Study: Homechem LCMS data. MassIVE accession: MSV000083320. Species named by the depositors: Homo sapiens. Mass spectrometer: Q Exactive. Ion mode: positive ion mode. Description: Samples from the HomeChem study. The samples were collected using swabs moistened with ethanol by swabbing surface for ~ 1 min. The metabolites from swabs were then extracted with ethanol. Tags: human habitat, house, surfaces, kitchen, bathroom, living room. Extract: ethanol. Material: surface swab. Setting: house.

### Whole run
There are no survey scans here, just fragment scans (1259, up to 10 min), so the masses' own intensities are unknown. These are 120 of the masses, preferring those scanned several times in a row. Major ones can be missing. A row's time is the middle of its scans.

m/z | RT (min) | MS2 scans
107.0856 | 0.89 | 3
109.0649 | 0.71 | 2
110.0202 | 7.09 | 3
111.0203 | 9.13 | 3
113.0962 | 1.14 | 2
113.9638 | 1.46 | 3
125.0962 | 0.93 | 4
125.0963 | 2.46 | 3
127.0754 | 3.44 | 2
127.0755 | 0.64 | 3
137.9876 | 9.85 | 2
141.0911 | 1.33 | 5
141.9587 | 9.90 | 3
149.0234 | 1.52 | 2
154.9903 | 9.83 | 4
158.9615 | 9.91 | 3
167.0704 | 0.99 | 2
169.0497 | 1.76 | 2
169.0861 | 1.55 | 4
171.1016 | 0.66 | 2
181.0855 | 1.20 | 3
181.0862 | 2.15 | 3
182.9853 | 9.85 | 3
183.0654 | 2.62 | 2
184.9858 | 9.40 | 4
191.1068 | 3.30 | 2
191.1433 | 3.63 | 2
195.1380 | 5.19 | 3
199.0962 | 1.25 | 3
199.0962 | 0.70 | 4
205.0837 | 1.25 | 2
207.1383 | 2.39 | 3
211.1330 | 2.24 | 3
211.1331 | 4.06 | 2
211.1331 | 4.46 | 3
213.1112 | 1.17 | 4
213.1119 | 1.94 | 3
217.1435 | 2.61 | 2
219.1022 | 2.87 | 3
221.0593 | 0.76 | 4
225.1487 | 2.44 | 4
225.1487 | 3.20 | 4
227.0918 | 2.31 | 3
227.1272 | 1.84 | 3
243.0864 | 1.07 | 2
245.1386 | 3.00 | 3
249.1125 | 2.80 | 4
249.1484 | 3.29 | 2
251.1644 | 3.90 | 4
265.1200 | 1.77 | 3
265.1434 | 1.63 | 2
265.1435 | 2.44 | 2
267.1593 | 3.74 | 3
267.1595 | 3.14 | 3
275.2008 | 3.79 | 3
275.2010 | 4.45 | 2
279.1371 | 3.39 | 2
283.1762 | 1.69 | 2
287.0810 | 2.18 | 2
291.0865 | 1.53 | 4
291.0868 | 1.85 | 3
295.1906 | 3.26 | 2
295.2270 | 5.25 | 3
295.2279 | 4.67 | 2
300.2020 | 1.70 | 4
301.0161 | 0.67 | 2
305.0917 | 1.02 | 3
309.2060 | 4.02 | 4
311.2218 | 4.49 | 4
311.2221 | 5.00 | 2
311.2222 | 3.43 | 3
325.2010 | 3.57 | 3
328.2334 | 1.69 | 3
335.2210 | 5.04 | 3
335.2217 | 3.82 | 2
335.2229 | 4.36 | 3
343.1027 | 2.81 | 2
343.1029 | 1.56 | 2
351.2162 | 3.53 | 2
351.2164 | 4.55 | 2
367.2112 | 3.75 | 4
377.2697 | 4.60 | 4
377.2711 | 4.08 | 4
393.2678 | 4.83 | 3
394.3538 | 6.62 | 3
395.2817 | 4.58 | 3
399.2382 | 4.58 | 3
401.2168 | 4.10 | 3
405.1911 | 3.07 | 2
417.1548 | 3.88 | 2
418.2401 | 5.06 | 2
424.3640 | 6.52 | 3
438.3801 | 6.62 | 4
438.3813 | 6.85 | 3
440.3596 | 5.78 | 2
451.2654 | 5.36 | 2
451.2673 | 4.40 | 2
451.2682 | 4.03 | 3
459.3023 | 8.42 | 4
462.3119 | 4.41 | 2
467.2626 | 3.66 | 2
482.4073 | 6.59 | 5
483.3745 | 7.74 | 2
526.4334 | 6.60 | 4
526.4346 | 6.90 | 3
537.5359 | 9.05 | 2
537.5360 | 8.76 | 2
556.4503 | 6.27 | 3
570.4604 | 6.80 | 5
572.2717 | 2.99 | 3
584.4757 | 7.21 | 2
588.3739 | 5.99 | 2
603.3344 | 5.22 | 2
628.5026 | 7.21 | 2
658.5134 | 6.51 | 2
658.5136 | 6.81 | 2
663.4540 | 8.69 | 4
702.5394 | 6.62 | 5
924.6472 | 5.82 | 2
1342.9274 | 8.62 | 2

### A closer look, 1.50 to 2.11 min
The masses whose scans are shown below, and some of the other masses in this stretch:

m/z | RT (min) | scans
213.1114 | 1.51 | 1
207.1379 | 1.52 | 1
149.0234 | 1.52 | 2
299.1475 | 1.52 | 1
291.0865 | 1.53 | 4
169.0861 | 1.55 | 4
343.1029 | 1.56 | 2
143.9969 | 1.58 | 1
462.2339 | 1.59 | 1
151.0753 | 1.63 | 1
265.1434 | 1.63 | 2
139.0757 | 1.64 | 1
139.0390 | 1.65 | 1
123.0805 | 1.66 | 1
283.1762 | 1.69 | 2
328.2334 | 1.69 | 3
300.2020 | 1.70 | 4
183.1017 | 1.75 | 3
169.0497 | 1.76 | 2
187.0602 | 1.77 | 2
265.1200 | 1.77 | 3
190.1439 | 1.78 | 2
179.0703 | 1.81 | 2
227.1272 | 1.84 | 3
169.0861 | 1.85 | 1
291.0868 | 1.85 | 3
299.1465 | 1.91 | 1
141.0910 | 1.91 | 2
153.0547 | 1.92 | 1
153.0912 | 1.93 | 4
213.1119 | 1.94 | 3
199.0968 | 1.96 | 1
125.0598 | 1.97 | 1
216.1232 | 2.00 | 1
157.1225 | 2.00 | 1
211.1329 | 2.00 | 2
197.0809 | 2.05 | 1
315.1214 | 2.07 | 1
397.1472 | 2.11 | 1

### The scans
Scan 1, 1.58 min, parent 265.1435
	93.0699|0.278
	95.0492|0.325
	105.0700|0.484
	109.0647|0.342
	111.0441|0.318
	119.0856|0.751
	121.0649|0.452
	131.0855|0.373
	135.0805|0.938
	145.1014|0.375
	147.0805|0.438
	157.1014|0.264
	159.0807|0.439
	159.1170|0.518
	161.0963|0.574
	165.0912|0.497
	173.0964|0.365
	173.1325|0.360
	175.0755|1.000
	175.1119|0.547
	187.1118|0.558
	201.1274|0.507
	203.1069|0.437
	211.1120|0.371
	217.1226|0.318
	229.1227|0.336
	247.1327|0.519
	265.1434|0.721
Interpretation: The ion is C15H21O4+.
Annotated peaks:
265.1434 precursor
247.1327 C15H19O3+
229.1227 C15H17O2+
217.1226 C14H17O2+
211.1120 C15H15O+
203.1069 C13H15O2+
201.1274 C14H17O+
187.1118 C13H15O+
175.1119 C12H15O+
175.0755 C11H11O2+
173.1325 C13H17+
173.0964 C12H13O+
165.0912 C10H13O2+
161.0963 C11H13O+
159.1170 C12H15+
159.0807 C11H11O+
157.1014 C12H13+
147.0805 C10H11O+
145.1014 C11H13+
135.0805 C9H11O+
131.0855 C10H11+
121.0649 C8H9O+
119.0856 C9H11+
111.0441 C6H7O2+
109.0647 C7H9O+
105.0700 C8H9+
95.0492 C6H7O+
93.0699 C7H9+

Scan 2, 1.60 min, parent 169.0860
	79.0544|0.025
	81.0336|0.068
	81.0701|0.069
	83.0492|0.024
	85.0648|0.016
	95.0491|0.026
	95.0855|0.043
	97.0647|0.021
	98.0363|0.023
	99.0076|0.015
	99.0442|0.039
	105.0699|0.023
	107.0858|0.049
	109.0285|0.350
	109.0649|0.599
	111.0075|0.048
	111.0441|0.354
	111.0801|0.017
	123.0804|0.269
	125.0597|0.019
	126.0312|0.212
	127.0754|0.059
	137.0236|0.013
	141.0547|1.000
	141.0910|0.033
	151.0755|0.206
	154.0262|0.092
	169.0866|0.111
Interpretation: The ion is C9H13O3+.
Annotated peaks:
169.0866 precursor
151.0755 C9H11O2+
141.0547 C7H9O3+
127.0754 C7H11O2+
126.0312 C6H6O3+•
123.0804 C8H11O+
111.0441 C6H7O2+
111.0075 C5H3O3+
109.0649 C7H9O+
109.0285 C6H5O2+
107.0858 C8H11+
95.0855 C7H11+
81.0701 C6H9+
81.0336 C5H5O+

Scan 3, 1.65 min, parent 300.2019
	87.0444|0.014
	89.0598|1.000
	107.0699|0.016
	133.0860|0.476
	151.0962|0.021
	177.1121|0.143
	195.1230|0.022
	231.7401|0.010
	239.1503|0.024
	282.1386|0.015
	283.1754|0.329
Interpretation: Best structure, with high confidence: Hexaethylene glycol, OCCOCCOCCOCCOCCOCCO (C12H26O7, [M+NH4]+). Likely class: Organooxygen compounds.
Structure candidates for C12H26O7 [M+NH4]+, most likely first:
Hexaethylene glycol, OCCOCCOCCOCCOCCOCCO, p=0.95
something else, p=0.05
Annotated peaks:
283.1754 C12H27O7+
133.0860 C6H13O3+
89.0598 C4H9O2+

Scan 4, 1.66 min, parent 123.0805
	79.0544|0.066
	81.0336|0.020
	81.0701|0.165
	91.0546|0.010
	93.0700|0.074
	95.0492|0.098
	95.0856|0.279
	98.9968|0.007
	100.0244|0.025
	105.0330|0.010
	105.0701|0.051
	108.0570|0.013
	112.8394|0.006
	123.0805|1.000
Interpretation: The ion is C8H11O+.
Annotated peaks:
123.0805 precursor
105.0701 C8H9+
95.0856 C7H11+
95.0492 C6H7O+
93.0700 C7H9+
81.0701 C6H9+
81.0336 C5H5O+
79.0544 C6H7+

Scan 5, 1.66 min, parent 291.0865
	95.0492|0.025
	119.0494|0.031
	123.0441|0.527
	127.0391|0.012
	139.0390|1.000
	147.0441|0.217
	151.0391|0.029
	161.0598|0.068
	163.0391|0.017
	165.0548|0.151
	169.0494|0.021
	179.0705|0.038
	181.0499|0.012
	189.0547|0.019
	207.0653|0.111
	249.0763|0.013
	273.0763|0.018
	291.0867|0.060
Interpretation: C15H14O6, seen as [M+H]+. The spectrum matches epicatechin, Oc1cc(O)c2c(c1)OC(c1ccc(O)c(O)c1)C(O)C2 (MSI level 2). Ambiguous: 3`,4,4`,5,7-Pentahydroxyflavan (Oc1cc(O)c2c(c1)OC(c1ccc(O)c(O)c1)CC2O) fits too. Belongs to Phenylpropanoids and polyketides > Flavonoids.
Annotated peaks:
291.0867 precursor
273.0763 C15H13O5+
249.0763 C13H13O5+
207.0653 C11H11O4+
189.0547 C11H9O3+
181.0499 C9H9O4+
179.0705 C10H11O3+
169.0494 C8H9O4+
165.0548 C9H9O3+
163.0391 C9H7O3+
161.0598 C10H9O2+
151.0391 C8H7O3+
147.0441 C9H7O2+
139.0390 C7H7O3+
123.0441 C7H7O2+
119.0494 C8H7O+
95.0492 C6H7O+

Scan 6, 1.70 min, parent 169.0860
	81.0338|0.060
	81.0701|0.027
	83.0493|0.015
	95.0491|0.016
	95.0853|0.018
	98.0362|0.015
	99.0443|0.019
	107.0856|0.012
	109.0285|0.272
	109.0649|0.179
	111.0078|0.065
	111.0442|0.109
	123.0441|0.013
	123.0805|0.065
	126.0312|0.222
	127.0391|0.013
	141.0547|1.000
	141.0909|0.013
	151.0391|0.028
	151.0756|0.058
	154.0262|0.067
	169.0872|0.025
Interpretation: The ion is C9H13O3+.
Annotated peaks:
169.0872 precursor
151.0756 C9H11O2+
141.0547 C7H9O3+
126.0312 C6H6O3+•
123.0805 C8H11O+
111.0442 C6H7O2+
111.0078 C5H3O3+
109.0649 C7H9O+
109.0285 C6H5O2+
81.0338 C5H5O+

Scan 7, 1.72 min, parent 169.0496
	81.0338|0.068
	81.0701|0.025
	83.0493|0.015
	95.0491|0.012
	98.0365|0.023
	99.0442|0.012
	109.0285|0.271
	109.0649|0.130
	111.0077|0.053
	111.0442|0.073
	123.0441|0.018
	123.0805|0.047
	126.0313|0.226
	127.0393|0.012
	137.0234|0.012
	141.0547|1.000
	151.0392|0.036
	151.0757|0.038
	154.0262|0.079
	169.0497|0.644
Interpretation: The ion is C8H9O4+.
Annotated peaks:
169.0497 precursor
141.0547 C7H9O3+
126.0313 C6H6O3+•
111.0442 C6H7O2+
111.0077 C5H3O3+
109.0285 C6H5O2+
81.0338 C5H5O+

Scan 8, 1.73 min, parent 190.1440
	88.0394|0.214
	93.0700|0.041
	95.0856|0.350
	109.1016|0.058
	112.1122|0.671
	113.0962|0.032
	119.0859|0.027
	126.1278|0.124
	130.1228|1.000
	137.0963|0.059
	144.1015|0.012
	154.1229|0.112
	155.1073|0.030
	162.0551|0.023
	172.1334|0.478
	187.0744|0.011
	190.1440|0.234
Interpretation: C9H20NO3+; most likely C9H19NO3 as [M+H]+. No structure assigned. Likely class: Carboxylic acids and derivatives.
Structure candidates for C9H19NO3 [M+H]+, most likely first:
CCCCCC(O)C(N)CC(=O)O (in silico), p=0.19
CCCCC(O)CC(N)CC(=O)O (in silico), p=0.03
something else, p=0.78
Annotated peaks:
190.1440 precursor
172.1334 C9H18NO2+
154.1229 C9H16NO+
137.0963 C9H13O+
130.1228 C7H16NO+
126.1278 C8H16N+
112.1122 C7H14N+
109.1016 C8H13+
95.0856 C7H11+
93.0700 C7H9+
88.0394 C3H6NO2+

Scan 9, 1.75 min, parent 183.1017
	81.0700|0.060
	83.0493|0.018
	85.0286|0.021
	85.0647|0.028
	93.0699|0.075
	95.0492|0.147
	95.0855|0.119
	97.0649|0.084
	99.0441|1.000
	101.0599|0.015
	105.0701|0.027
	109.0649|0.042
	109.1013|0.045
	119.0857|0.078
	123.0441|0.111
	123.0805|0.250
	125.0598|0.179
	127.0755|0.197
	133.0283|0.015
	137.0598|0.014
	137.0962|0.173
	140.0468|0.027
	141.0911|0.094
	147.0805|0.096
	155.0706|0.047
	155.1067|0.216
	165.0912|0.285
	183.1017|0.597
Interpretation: The ion is C10H15O3+.
Annotated peaks:
183.1017 precursor
165.0912 C10H13O2+
155.1067 C9H15O2+
155.0706 C8H11O3+
147.0805 C10H11O+
141.0911 C8H13O2+
137.0962 C9H13O+
127.0755 C7H11O2+
125.0598 C7H9O2+
123.0805 C8H11O+
123.0441 C7H7O2+
119.0857 C9H11+
109.1013 C8H13+
109.0649 C7H9O+
99.0441 C5H7O2+
97.0649 C6H9O+
95.0855 C7H11+
95.0492 C6H7O+
93.0699 C7H9+
81.0700 C6H9+

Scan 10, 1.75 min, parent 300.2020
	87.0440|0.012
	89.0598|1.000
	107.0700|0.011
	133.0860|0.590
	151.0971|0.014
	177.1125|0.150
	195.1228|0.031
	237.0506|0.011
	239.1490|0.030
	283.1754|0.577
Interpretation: Best structure, with high confidence: Hexaethylene glycol, OCCOCCOCCOCCOCCOCCO (C12H26O7, [M+NH4]+). Likely class: Organooxygen compounds.
Structure candidates for C12H26O7 [M+NH4]+, most likely first:
Hexaethylene glycol, OCCOCCOCCOCCOCCOCCO, p=0.95
something else, p=0.05
Annotated peaks:
283.1754 C12H27O7+
133.0860 C6H13O3+
89.0598 C4H9O2+

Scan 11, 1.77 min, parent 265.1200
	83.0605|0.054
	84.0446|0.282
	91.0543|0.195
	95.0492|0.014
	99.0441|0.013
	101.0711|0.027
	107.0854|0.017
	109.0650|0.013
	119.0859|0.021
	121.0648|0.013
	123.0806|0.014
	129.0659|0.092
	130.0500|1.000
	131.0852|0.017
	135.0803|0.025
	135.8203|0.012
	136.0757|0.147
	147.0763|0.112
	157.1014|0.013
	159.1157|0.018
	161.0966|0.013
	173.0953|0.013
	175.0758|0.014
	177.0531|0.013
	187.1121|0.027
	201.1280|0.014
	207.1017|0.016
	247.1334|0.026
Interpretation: Best structure, with high confidence: Phenylacetylglutamine, NC(=O)CCC(NC(=O)Cc1ccccc1)C(=O)O (C13H16N2O4, [M+H]+). Likely class: Carboxylic acids and derivatives.
Structure candidates for C13H16N2O4 [M+H]+, most likely first:
Phenylacetylglutamine, NC(=O)CCC(NC(=O)Cc1ccccc1)C(=O)O, p=0.94
something else, p=0.06
Annotated peaks:
147.0763 C5H11N2O3+
136.0757 C8H10NO+
130.0500 C5H8NO3+
129.0659 C5H9N2O2+
91.0543 C7H7+ benzyl/tropylium
84.0446 C4H6NO+
83.0605 C4H7N2+

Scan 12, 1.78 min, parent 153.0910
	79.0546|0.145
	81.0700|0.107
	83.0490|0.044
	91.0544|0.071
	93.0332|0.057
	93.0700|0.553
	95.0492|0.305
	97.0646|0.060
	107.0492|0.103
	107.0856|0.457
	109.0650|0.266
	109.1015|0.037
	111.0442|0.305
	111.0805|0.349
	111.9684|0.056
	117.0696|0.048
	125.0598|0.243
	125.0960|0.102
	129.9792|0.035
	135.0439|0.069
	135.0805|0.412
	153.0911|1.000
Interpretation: The ion is C9H13O2+.
Annotated peaks:
153.0911 precursor
135.0805 C9H11O+
125.0960 C8H13O+
125.0598 C7H9O2+
117.0696 C9H9+
111.0805 C7H11O+
111.0442 C6H7O2+
109.1015 C8H13+
109.0650 C7H9O+
107.0856 C8H11+
107.0492 C7H7O+
97.0646 C6H9O+
95.0492 C6H7O+
93.0700 C7H9+
93.0332 C6H5O+
91.0544 C7H7+
83.0490 C5H7O+
81.0700 C6H9+
79.0546 C6H7+

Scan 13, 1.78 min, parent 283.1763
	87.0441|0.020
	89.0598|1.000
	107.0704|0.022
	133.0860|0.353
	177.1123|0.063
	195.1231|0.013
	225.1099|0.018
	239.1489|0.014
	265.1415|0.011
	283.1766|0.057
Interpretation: Appears at about the same time as scan 3, and the two masses fit one molecule, C12H26O7, as [M+NH4]+ there and [M+H]+ here. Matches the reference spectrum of Hexaethylene glycol. Formula C12H26O7, ion [M+H]+, structure OCCOCCOCCOCCOCCOCCO. (Organic oxygen compounds / Organooxygen compounds).
Annotated peaks:
283.1766 precursor
239.1489 C10H23O6+
195.1231 C8H19O5+
177.1123 C8H17O4+
133.0860 C6H13O3+
89.0598 C4H9O2+
87.0441 C4H7O2+

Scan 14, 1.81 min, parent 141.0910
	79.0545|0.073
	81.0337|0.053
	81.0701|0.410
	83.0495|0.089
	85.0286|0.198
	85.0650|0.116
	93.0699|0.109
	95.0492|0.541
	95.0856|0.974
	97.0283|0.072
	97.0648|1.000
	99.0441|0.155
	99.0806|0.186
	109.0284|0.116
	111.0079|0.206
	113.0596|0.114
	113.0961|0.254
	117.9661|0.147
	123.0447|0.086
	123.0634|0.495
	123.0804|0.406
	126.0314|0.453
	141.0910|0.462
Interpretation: The ion is C8H13O2+.
Annotated peaks:
141.0910 precursor
123.0804 C8H11O+
113.0961 C7H13O+
113.0596 C6H9O2+
99.0806 C6H11O+
99.0441 C5H7O2+
97.0648 C6H9O+
97.0283 C5H5O2+
95.0856 C7H11+
95.0492 C6H7O+
93.0699 C7H9+
85.0650 C5H9O+
85.0286 C4H5O2+
83.0495 C5H7O+
81.0701 C6H9+
81.0337 C5H5O+
79.0545 C6H7+

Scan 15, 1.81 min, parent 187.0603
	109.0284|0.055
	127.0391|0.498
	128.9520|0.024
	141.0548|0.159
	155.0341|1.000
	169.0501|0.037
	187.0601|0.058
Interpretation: C8H11O5+; most likely C8H10O5 as [M+H]+. No structure assigned.
Structure candidates for C8H10O5 [M+H]+, most likely first:
5,6-dimethoxybenzene-1,2,4-triol, COc1c(O)cc(O)c(O)c1OC, p=0.08
3,6-dimethoxybenzene-1,2,4-triol, COc1cc(O)c(OC)c(O)c1O (in silico), p=0.07
2,4-dimethoxybenzene-1,3,5-triol, COc1c(O)cc(O)c(OC)c1O, p=0.04
4R-Talactone B, COC(=O)CC1=C(O)C(=O)OC1C, p=0.04
something else, p=0.77
Annotated peaks:
187.0601 precursor
155.0341 C7H7O4+
141.0548 C7H9O3+
127.0391 C6H7O3+
109.0284 C6H5O2+

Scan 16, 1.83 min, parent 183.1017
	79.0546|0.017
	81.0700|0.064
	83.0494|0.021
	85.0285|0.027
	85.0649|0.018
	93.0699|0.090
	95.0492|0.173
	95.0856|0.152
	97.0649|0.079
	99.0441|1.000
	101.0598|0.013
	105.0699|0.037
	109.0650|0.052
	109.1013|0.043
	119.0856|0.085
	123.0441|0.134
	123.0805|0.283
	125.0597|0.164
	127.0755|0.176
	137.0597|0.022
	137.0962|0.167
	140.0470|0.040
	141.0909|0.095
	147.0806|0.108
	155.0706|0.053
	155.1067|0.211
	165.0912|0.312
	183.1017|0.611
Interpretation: The ion is C10H15O3+.
Annotated peaks:
183.1017 precursor
165.0912 C10H13O2+
155.1067 C9H15O2+
155.0706 C8H11O3+
147.0806 C10H11O+
141.0909 C8H13O2+
137.0962 C9H13O+
127.0755 C7H11O2+
125.0597 C7H9O2+
123.0805 C8H11O+
123.0441 C7H7O2+
119.0856 C9H11+
109.1013 C8H13+
109.0650 C7H9O+
99.0441 C5H7O2+
97.0649 C6H9O+
95.0856 C7H11+
95.0492 C6H7O+
93.0699 C7H9+
81.0700 C6H9+

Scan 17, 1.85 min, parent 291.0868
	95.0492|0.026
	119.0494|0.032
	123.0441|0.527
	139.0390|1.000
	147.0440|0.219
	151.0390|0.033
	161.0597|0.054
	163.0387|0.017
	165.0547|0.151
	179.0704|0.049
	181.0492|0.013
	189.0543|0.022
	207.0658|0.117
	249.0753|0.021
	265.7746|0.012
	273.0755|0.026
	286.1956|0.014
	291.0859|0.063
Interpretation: Putatively epicatechin (C15H14O6, [M+H]+): c1(O)cc(O)c2c(c1)OC(c1ccc(O)c(O)c1)C(O)C2 Ambiguous: 3`,4,4`,5,7-Pentahydroxyflavan (Oc1cc(O)c2c(c1)OC(c1ccc(O)c(O)c1)CC2O) fits too. Class: Phenylpropanoids and polyketides > Flavonoids.
Annotated peaks:
291.0859 precursor
273.0755 C15H13O5+
249.0753 C13H13O5+
207.0658 C11H11O4+
189.0543 C11H9O3+
181.0492 C9H9O4+
179.0704 C10H11O3+
165.0547 C9H9O3+
163.0387 C9H7O3+
161.0597 C10H9O2+
151.0390 C8H7O3+
147.0440 C9H7O2+
139.0390 C7H7O3+
123.0441 C7H7O2+
119.0494 C8H7O+
95.0492 C6H7O+

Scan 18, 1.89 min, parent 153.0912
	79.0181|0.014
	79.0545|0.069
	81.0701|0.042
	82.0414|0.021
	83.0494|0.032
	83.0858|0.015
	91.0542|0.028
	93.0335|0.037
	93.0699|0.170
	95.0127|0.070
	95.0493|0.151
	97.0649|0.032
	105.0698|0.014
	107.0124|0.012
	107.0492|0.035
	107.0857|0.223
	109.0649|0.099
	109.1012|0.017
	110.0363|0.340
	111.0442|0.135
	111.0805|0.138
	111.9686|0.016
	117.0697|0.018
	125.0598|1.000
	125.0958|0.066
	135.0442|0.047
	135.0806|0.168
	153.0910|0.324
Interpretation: The ion is C9H13O2+.
Annotated peaks:
153.0910 precursor
135.0806 C9H11O+
125.0958 C8H13O+
125.0598 C7H9O2+
111.0805 C7H11O+
111.0442 C6H7O2+
110.0363 C6H6O2+•
109.0649 C7H9O+
107.0857 C8H11+
95.0493 C6H7O+
95.0127 C5H3O2+
93.0699 C7H9+
81.0701 C6H9+
79.0545 C6H7+

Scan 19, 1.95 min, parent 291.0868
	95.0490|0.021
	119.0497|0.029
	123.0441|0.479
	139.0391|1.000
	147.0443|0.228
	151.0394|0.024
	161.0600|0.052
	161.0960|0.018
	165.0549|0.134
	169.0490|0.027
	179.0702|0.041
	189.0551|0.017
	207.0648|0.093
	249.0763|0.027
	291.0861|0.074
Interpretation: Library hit: epicatechin; C15H14O6; [M+H]+; Oc1cc(O)c2c(c1)OC(c1ccc(O)c(O)c1)C(O)C2. Alternative with the same formula: 3`,4,4`,5,7-Pentahydroxyflavan (Oc1cc(O)c2c(c1)OC(c1ccc(O)c(O)c1)CC2O). Belongs to Phenylpropanoids and polyketides > Flavonoids.
Annotated peaks:
291.0861 precursor
249.0763 C13H13O5+
207.0648 C11H11O4+
189.0551 C11H9O3+
179.0702 C10H11O3+
169.0490 C8H9O4+
165.0549 C9H9O3+
161.0600 C10H9O2+
151.0394 C8H7O3+
147.0443 C9H7O2+
139.0391 C7H7O3+
123.0441 C7H7O2+
119.0497 C8H7O+
95.0490 C6H7O+

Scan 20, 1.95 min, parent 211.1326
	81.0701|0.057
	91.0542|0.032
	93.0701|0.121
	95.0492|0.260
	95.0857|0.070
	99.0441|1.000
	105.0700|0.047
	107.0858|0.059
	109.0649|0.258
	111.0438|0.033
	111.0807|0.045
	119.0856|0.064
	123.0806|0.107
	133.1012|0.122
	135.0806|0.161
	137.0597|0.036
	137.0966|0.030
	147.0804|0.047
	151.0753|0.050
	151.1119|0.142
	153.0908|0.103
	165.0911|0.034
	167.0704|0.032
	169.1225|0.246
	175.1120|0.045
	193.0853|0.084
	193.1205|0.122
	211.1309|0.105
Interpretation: The ion is C12H19O3+.
Annotated peaks:
211.1309 precursor
175.1120 C12H15O+
169.1225 C10H17O2+
153.0908 C9H13O2+
151.1119 C10H15O+
151.0753 C9H11O2+
147.0804 C10H11O+
135.0806 C9H11O+
133.1012 C10H13+
123.0806 C8H11O+
119.0856 C9H11+
111.0807 C7H11O+
109.0649 C7H9O+
107.0858 C8H11+
105.0700 C8H9+
99.0441 C5H7O2+
95.0857 C7H11+
95.0492 C6H7O+
93.0701 C7H9+
81.0701 C6H9+

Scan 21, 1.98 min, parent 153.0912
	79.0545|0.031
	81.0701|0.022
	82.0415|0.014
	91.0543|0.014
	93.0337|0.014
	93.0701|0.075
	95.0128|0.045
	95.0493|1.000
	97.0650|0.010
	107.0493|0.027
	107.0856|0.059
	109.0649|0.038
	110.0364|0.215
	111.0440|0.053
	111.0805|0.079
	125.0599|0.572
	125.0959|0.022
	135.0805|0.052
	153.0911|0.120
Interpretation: The ion is C9H13O2+.
Annotated peaks:
153.0911 precursor
135.0805 C9H11O+
125.0599 C7H9O2+
111.0805 C7H11O+
111.0440 C6H7O2+
110.0364 C6H6O2+•
107.0856 C8H11+
95.0493 C6H7O+
95.0128 C5H3O2+
93.0701 C7H9+

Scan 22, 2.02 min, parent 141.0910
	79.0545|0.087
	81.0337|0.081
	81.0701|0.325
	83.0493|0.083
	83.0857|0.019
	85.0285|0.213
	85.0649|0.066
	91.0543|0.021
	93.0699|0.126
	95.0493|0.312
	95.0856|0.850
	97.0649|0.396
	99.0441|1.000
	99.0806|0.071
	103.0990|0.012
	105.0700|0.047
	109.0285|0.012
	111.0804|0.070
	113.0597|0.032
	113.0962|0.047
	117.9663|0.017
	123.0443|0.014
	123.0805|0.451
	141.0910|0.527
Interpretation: The ion is C8H13O2+.
Annotated peaks:
141.0910 precursor
123.0805 C8H11O+
113.0962 C7H13O+
111.0804 C7H11O+
105.0700 C8H9+
99.0806 C6H11O+
99.0441 C5H7O2+
97.0649 C6H9O+
95.0856 C7H11+
95.0493 C6H7O+
93.0699 C7H9+
85.0649 C5H9O+
85.0285 C4H5O2+
83.0493 C5H7O+
81.0701 C6H9+
81.0337 C5H5O+
79.0545 C6H7+

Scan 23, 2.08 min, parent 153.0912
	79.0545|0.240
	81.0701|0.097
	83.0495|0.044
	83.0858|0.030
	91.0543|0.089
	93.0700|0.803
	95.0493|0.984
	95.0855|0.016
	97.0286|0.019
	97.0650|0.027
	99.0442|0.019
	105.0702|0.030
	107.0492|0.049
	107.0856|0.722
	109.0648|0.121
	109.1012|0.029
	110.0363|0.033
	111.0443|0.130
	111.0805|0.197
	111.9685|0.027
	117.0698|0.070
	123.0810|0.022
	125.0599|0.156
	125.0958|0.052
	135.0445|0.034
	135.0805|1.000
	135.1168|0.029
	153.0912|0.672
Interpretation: The ion is C9H13O2+.
Annotated peaks:
153.0912 precursor
135.0805 C9H11O+
125.0958 C8H13O+
125.0599 C7H9O2+
117.0698 C9H9+
111.0805 C7H11O+
111.0443 C6H7O2+
109.0648 C7H9O+
107.0856 C8H11+
107.0492 C7H7O+
95.0493 C6H7O+
93.0700 C7H9+
91.0543 C7H7+
83.0495 C5H7O+
81.0701 C6H9+
79.0545 C6H7+

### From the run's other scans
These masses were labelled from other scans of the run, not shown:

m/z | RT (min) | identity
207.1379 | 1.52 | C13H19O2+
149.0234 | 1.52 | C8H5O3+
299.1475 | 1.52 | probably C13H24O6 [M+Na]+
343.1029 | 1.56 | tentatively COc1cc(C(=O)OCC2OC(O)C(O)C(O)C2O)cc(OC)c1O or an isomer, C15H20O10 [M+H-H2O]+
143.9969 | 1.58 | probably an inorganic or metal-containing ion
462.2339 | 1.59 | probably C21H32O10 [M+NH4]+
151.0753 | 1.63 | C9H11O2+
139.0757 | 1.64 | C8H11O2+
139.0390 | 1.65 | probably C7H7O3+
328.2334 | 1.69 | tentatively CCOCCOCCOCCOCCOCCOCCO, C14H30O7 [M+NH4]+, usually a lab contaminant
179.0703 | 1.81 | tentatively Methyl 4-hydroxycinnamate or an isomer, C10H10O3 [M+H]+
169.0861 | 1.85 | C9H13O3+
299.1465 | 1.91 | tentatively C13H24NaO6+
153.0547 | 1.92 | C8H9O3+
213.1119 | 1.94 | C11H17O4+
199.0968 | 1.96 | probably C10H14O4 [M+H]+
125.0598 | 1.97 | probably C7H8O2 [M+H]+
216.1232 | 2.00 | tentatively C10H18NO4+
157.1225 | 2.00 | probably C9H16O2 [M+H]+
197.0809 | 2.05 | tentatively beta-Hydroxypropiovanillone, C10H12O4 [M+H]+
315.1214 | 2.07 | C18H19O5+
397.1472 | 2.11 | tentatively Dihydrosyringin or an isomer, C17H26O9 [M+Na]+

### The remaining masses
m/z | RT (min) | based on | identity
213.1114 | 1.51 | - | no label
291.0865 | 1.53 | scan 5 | putatively epicatechin or an isomer, C15H14O6 [M+H]+
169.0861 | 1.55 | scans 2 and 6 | C9H13O3+
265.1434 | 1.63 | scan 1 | C15H21O4+
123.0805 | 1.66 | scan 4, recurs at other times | C8H11O+ (perhaps background, or a peak's tail)
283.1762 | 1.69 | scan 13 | putatively Hexaethylene glycol, C12H26O7 [M+H]+, usually a lab contaminant
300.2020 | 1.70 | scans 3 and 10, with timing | probably [M+NH4]+ of the molecule that gives 283.1762 (putatively Hexaethylene glycol), usually a lab contaminant
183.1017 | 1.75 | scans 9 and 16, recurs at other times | C10H15O3+ (perhaps background, or a peak's tail)
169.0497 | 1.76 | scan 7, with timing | probably [M+H-H2O]+ of the molecule that gives 187.0602 (C8H10O5)
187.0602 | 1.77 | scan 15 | probably C8H10O5 [M+H]+
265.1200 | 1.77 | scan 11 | Phenylacetylglutamine, C13H16N2O4 [M+H]+
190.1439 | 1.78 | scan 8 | probably C9H19NO3 [M+H]+
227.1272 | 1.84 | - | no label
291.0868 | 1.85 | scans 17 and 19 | putatively epicatechin or an isomer, C15H14O6 [M+H]+
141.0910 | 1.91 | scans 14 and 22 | C8H13O2+
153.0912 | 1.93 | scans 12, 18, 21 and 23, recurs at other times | C9H13O2+ (perhaps background, or a peak's tail)
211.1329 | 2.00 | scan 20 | C12H19O3+

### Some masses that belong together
- At 1.69 min, 2 masses probably come from one molecule, putatively Hexaethylene glycol (C12H26O7), usually a lab contaminant: 283.1762 [M+H]+ and 300.2020 [M+NH4]+.
- At 1.77 min, 2 masses probably come from one molecule, C8H10O5: 187.0602 [M+H]+ and 169.0497 [M+H-H2O]+.